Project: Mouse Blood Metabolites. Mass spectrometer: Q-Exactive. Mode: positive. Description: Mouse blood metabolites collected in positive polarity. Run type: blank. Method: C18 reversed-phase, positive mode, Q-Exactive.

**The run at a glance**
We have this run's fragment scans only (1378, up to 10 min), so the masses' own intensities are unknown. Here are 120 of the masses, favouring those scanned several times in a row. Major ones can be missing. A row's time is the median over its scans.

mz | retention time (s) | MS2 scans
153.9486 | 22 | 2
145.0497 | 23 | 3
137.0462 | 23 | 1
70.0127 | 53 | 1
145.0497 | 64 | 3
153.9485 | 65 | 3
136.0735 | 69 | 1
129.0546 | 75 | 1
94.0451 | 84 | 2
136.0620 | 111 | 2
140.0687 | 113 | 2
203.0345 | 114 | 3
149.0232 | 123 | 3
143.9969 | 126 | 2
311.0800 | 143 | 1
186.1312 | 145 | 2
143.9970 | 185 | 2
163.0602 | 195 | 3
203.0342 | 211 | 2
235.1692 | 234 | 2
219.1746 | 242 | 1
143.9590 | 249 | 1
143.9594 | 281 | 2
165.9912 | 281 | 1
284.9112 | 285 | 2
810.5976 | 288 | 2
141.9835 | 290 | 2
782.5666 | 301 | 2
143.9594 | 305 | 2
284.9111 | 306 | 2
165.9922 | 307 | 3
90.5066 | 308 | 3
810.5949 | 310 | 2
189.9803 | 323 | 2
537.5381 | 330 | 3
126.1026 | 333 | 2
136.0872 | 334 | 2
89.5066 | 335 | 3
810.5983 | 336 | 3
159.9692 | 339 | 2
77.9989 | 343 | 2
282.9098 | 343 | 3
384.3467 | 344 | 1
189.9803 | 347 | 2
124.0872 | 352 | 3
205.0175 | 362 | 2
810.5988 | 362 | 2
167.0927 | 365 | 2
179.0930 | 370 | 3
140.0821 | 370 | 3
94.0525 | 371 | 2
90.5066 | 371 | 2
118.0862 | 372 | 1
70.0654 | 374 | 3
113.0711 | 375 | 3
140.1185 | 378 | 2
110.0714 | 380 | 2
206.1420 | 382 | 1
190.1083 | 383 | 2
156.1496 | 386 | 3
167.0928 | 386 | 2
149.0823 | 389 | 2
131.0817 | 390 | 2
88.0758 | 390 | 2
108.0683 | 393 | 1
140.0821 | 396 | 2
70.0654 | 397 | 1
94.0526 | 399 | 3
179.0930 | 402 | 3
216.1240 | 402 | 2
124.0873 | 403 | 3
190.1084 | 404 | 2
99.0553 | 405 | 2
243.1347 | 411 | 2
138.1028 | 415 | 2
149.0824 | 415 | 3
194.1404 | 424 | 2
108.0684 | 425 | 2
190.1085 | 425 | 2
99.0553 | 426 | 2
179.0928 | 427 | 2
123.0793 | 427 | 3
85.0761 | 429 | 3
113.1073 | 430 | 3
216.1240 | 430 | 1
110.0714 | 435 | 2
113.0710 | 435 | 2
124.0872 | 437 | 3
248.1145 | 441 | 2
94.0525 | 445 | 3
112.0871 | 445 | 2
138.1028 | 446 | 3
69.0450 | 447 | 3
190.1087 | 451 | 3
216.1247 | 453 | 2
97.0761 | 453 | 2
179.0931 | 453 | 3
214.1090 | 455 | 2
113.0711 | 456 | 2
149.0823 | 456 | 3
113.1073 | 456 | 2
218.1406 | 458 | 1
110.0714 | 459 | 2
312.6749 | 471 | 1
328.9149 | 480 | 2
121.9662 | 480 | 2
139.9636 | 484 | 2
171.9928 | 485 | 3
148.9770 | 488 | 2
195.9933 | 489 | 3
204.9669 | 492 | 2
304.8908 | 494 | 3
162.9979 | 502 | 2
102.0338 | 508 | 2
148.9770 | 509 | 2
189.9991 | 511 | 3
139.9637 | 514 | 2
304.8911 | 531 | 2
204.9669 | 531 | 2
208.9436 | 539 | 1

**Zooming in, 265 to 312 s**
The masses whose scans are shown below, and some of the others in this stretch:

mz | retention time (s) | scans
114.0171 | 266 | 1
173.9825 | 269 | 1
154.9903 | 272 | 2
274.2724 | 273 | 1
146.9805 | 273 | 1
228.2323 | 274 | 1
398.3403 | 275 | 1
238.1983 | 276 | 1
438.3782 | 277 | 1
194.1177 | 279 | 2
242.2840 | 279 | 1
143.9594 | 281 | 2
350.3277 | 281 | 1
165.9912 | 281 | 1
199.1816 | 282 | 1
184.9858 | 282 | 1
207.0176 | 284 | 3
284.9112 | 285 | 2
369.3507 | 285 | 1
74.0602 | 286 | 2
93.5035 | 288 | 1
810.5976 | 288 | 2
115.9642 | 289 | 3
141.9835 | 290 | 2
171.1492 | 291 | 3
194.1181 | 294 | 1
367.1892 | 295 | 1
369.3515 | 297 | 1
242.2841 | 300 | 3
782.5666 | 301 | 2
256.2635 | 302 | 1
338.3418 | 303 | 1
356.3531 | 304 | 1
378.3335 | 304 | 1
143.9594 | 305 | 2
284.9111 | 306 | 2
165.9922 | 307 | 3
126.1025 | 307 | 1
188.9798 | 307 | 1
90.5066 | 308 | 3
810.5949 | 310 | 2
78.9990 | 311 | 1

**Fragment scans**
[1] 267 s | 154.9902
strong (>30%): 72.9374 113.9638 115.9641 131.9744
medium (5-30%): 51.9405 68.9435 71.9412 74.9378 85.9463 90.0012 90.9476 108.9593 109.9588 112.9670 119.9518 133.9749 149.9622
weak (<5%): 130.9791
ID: Likely inorganic or metal-containing ion. (p = 0.80)

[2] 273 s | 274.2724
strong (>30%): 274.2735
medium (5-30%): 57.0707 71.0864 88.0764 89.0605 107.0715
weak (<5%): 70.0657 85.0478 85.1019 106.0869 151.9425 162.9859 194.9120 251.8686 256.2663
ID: Ion formula C16H36NO2+; adduct and structure open. (p = 0.99).
Ranked candidates for C16H32O2 [M+NH4]+:
- 0.22 Palmitic acid, CCCCCCCCCCCCCCCC(=O)O
- 0.78 not listed
Fragment ions:
- 274.2735: precursor
- 106.0869: C4H12NO2+ loss of C12H24
- 88.0764: C4H10NO+ loss of C12H26O
- 85.1019: C6H13+ loss of C10H23NO2
- 71.0864: C5H11+
- 70.0657: C4H8N+
- 57.0707: C4H9+

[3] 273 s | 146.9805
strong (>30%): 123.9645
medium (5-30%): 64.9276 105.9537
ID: Likely magnesium adduct ion: MgC2H4N2O2Cl+. (p = 0.69)

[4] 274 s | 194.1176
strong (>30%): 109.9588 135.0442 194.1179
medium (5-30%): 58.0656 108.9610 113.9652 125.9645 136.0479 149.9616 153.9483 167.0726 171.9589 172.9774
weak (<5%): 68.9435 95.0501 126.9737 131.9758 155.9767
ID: Ion formula C11H16NO2+; adduct and structure open.

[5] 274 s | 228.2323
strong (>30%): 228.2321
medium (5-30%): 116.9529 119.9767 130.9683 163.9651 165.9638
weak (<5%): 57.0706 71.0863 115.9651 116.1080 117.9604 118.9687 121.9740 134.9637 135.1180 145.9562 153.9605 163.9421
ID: Likely inorganic or metal-containing ion. (p = 0.80)

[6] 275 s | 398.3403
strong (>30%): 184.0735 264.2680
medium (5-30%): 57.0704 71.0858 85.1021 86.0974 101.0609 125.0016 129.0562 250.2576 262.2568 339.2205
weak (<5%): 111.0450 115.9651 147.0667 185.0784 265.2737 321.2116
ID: By mass alone: 101.0609 C5H9O2+, 86.0974 C5H12N+, 85.1021 C6H13+, 71.0858 C5H11+, 57.0704 C4H9+. Formula: undetermined. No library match.

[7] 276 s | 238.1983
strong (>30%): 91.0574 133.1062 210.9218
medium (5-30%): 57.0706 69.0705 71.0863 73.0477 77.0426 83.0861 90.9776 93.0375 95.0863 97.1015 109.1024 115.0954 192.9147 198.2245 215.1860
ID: Formula: undetermined. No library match.

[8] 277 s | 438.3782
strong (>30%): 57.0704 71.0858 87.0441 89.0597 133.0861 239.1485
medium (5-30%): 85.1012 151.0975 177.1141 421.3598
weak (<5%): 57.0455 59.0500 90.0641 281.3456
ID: Ion C23H52NO6+, likely [M+NH4]+ of C23H48O6; structure open. (p = 0.98).
Fragment ions:
- 239.1485: C10H23O6+ loss of C13H29N
- 151.0975: C6H15O4+
- 87.0441: C4H7O2+
- 85.1012: C6H13+
- 71.0858: C5H11+
- 59.0500: C3H7O+
- 57.0704: C4H9+

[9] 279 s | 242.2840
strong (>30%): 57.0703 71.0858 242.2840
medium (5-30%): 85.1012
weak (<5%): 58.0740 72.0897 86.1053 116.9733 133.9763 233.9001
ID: Ion formula C16H36N+; adduct and structure open. (p = 1.00).
Fragment ions:
- 242.2840: precursor
- 85.1012: C6H13+ loss of C10H23N
- 71.0858: C5H11+ loss of C11H25N
- 57.0703: C4H9+ loss of C12H27N

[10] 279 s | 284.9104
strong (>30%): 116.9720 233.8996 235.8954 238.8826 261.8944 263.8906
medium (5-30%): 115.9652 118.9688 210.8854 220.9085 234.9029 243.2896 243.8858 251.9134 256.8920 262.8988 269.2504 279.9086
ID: Likely inorganic or metal-containing ion. (p = 0.80)

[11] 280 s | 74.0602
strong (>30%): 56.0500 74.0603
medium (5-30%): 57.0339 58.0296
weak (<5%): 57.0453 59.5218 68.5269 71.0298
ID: Ion formula C3H8NO+; adduct and structure open. (p = 0.93).
Ranked candidates for C3H7NO [M+H]+:
- 0.19 Propanamide, CCC(N)=O
- 0.11 N-Methylacetamide, CNC(C)=O
- 0.10 2-aminoprop-2-en-1-ol, C=C(N)CO
- 0.08 Acetone oxime, CC(C)=NO
- 0.07 3-aminoprop-2-en-1-ol, NC=CCO
- 0.45 not listed
Fragment ions:
- 74.0603: precursor
- 58.0296: C2H4NO+ loss of CH4
- 57.0339: C3H5O+ loss of NH3
- 56.0500: C3H6N+ loss of H2O

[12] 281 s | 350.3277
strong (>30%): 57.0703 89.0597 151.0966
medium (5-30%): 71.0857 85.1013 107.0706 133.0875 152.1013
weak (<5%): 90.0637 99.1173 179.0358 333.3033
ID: [M+NH4]+ of C19H40O4; a weak lead is 2-[2-(2-tridecoxyethoxy)ethoxy]ethanol, CCCCCCCCCCCCCOCCOCCOCCO or something close to it. (p = 0.59). Likely class: Organooxygen compounds.
Fragment ions:
- 151.0966: C6H15O4+ loss of C13H29N
- 107.0706: C4H11O3+
- 85.1013: C6H13+
- 71.0857: C5H11+
- 57.0703: C4H9+

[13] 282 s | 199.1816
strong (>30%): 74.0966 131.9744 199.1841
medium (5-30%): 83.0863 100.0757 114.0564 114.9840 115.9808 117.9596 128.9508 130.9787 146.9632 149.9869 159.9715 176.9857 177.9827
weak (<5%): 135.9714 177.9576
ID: Ion C11H23N2O+, likely [M+H]+ of C11H22N2O; structure open.

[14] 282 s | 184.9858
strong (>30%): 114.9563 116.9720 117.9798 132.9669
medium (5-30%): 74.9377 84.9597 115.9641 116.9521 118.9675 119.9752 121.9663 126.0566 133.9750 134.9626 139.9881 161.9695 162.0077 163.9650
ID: Likely inorganic or metal-containing ion. (p = 0.80)

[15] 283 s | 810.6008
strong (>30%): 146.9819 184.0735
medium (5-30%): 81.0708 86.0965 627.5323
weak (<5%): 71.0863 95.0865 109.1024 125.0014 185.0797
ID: Ion formula C44H86NNaO8P+; adduct and structure open. (p = 0.95).
Fragment ions:
- 146.9819: C2H5NaO4P+
- 86.0965: C5H12N+
- 81.0708: C6H9+

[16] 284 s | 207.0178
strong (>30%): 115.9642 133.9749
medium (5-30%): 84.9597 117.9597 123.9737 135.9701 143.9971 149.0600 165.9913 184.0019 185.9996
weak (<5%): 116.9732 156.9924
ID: Likely inorganic or metal-containing ion. (p = 0.80)

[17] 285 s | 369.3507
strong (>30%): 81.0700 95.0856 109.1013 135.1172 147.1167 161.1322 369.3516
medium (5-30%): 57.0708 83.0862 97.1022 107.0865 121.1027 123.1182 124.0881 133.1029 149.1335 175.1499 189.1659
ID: Ion formula C27H45+; adduct and structure open. (p = 1.00). Likely class: Steroids and steroid derivatives.
Fragment ions:
- 369.3516: precursor
- 161.1322: C12H17+
- 149.1335: C11H17+
- 147.1167: C11H15+
- 135.1172: C10H15+
- 109.1013: C8H13+
- 107.0865: C8H11+
- 97.1022: C7H13+
- 95.0856: C7H11+
- 83.0862: C6H11+
- 81.0700: C6H9+
- 57.0708: C4H9+

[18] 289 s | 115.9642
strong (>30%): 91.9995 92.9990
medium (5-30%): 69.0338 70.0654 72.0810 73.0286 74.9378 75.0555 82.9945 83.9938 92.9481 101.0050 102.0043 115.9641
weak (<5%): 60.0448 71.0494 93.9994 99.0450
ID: Formula: undetermined. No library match.

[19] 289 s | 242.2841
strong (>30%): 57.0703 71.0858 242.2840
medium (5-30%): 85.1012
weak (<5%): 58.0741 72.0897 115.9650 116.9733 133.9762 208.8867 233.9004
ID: Ion formula C16H36N+; adduct and structure open. (p = 1.00).
Fragment ions:
- 242.2840: precursor
- 85.1012: C6H13+ loss of C10H23N
- 71.0858: C5H11+ loss of C11H25N
- 57.0703: C4H9+ loss of C12H27N

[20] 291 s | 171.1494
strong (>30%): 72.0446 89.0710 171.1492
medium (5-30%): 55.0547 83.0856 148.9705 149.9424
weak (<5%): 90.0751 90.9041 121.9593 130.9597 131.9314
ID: Ion C9H19N2O+, likely [M+H]+ of C9H18N2O; structure open. (p = 0.87).
Ranked candidates for C9H18N2O [M+H]+:
- 0.27 3-Cyclohexyl-1,1-dimethylurea, CN(C)C(=O)NC1CCCCC1
- 0.73 not listed
Fragment ions:
- 171.1492: precursor
- 89.0710: C3H9N2O+ loss of C6H10
- 83.0856: C6H11+ loss of C3H8N2O
- 72.0446: C3H6NO+ loss of C6H13N
- 55.0547: C4H7+ loss of C5H12N2O

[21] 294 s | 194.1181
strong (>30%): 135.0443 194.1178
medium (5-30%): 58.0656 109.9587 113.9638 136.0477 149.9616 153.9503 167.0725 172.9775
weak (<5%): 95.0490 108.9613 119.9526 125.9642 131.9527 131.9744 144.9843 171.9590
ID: Ion formula C11H16NO2+; adduct and structure open. (p = 0.92).
Ranked candidates for C11H16NO2 [M]+:
- 0.22 (4-carboxyphenyl)methyl-trimethylazanium, C[N+](C)(C)Cc1ccc(C(=O)O)cc1
- 0.06 (3-carboxyphenyl)methyl-trimethylazanium, C[N+](C)(C)Cc1cccc(C(=O)O)c1
- 0.72 not listed
Fragment ions:
- 194.1178: precursor
- 135.0443: C8H7O2+ loss of C3H9N
- 95.0490: C6H7O+ loss of C5H9NO
- 58.0656: C3H8N+ loss of C8H8O2

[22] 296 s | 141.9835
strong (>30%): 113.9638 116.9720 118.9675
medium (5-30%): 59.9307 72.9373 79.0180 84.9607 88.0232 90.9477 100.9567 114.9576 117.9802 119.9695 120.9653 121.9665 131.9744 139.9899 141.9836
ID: Likely inorganic or metal-containing ion. (p = 0.80)

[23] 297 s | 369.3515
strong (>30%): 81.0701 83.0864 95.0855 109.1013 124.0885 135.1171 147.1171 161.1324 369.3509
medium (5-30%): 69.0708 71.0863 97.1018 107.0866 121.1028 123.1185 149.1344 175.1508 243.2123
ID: Ion formula C27H45+; adduct and structure open. (p = 1.00). Likely class: Steroids and steroid derivatives.
Fragment ions:
- 369.3509: precursor
- 243.2123: C18H27+ loss of C9H18
- 161.1324: C12H17+
- 147.1171: C11H15+
- 135.1171: C10H15+
- 109.1013: C8H13+
- 107.0866: C8H11+
- 97.1018: C7H13+
- 95.0855: C7H11+
- 83.0864: C6H11+
- 81.0701: C6H9+
- 71.0863: C5H11+
- 69.0708: C5H9+

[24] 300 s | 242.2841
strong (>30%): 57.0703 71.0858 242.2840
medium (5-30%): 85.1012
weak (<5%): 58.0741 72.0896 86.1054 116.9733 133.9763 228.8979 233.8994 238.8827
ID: Ion formula C16H36N+; adduct and structure open. (p = 1.00).
Fragment ions:
- 242.2840: precursor
- 85.1012: C6H13+ loss of C10H23N
- 71.0858: C5H11+ loss of C11H25N
- 57.0703: C4H9+ loss of C12H27N

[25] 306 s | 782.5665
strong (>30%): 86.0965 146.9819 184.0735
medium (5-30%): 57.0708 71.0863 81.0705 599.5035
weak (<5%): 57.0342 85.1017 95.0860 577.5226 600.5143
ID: Ion formula probably C42H82NNaO8P+. (p = 0.64).
Fragment ions:
- 146.9819: C2H5NaO4P+
- 95.0860: C7H11+
- 86.0965: C5H12N+
- 81.0705: C6H9+
- 71.0863: C5H11+
- 57.0708: C4H9+

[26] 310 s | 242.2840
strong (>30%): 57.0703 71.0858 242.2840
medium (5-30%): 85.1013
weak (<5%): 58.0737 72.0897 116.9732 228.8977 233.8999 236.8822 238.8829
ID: Ion formula C16H36N+; adduct and structure open. (p = 1.00).
Fragment ions:
- 242.2840: precursor
- 85.1013: C6H13+ loss of C10H23N
- 71.0858: C5H11+ loss of C11H25N
- 57.0703: C4H9+ loss of C12H27N

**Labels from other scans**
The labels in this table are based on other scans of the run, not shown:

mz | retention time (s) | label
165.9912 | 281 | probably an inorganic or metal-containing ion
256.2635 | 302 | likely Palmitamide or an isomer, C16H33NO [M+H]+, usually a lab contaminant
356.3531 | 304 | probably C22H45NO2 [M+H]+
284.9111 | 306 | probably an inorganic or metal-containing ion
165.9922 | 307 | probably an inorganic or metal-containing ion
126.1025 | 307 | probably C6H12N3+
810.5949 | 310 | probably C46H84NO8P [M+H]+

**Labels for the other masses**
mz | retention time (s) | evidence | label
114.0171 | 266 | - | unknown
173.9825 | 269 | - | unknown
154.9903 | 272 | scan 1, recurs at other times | probably an inorganic or metal-containing ion (perhaps background, or a peak's tail)
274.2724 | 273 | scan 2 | C16H36NO2+
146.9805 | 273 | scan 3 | probably a magnesium adduct ion
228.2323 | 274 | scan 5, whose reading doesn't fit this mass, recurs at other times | unknown (perhaps background, or a peak's tail)
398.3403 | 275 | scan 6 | unknown
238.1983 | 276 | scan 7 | unknown
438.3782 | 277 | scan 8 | probably C23H48O6 [M+NH4]+
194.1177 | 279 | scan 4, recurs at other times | probably C11H16NO2+ (perhaps background, or a peak's tail)
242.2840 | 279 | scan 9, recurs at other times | C16H36N+ (perhaps background, or a peak's tail)
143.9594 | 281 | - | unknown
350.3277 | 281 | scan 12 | tentatively 2-[2-(2-tridecoxyethoxy)ethoxy]ethanol or an isomer, C19H40O4 [M+NH4]+, usually a lab contaminant
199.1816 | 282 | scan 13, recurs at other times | probably C11H22N2O [M+H]+ (perhaps background, or a peak's tail)
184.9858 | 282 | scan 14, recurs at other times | probably an inorganic or metal-containing ion (perhaps background, or a peak's tail)
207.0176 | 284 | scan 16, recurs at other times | probably an inorganic or metal-containing ion (perhaps background, or a peak's tail)
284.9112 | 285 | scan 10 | probably an inorganic or metal-containing ion
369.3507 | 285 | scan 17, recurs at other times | C27H45+ (perhaps background, or a peak's tail)
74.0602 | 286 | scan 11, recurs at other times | C3H8NO+ (perhaps background, or a peak's tail)
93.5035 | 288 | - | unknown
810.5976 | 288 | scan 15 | C44H86NNaO8P+
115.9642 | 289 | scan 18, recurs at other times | unknown (perhaps background, or a peak's tail)
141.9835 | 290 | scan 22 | probably an inorganic or metal-containing ion
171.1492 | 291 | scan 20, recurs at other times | probably C9H18N2O [M+H]+ (perhaps background, or a peak's tail)
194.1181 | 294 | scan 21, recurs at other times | C11H16NO2+ (perhaps background, or a peak's tail)
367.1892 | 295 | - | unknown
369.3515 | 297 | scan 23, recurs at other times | C27H45+ (perhaps background, or a peak's tail)
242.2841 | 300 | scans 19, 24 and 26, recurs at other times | C16H36N+ (perhaps background, or a peak's tail)
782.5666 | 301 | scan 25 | tentatively C42H82NNaO8P+
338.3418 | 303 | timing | probably [M+H-H2O]+ of the molecule that gives 356.3531 (C22H45NO2)
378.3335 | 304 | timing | probably [M+Na]+ of the molecule that gives 356.3531 (C22H45NO2)
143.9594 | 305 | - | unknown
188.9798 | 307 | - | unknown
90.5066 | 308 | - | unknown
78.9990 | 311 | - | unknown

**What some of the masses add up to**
- At 304 s, 3 masses probably come from one molecule, C22H45NO2: 356.3531 [M+H]+, 378.3335 [M+Na]+ and 338.3418 [M+H-H2O]+.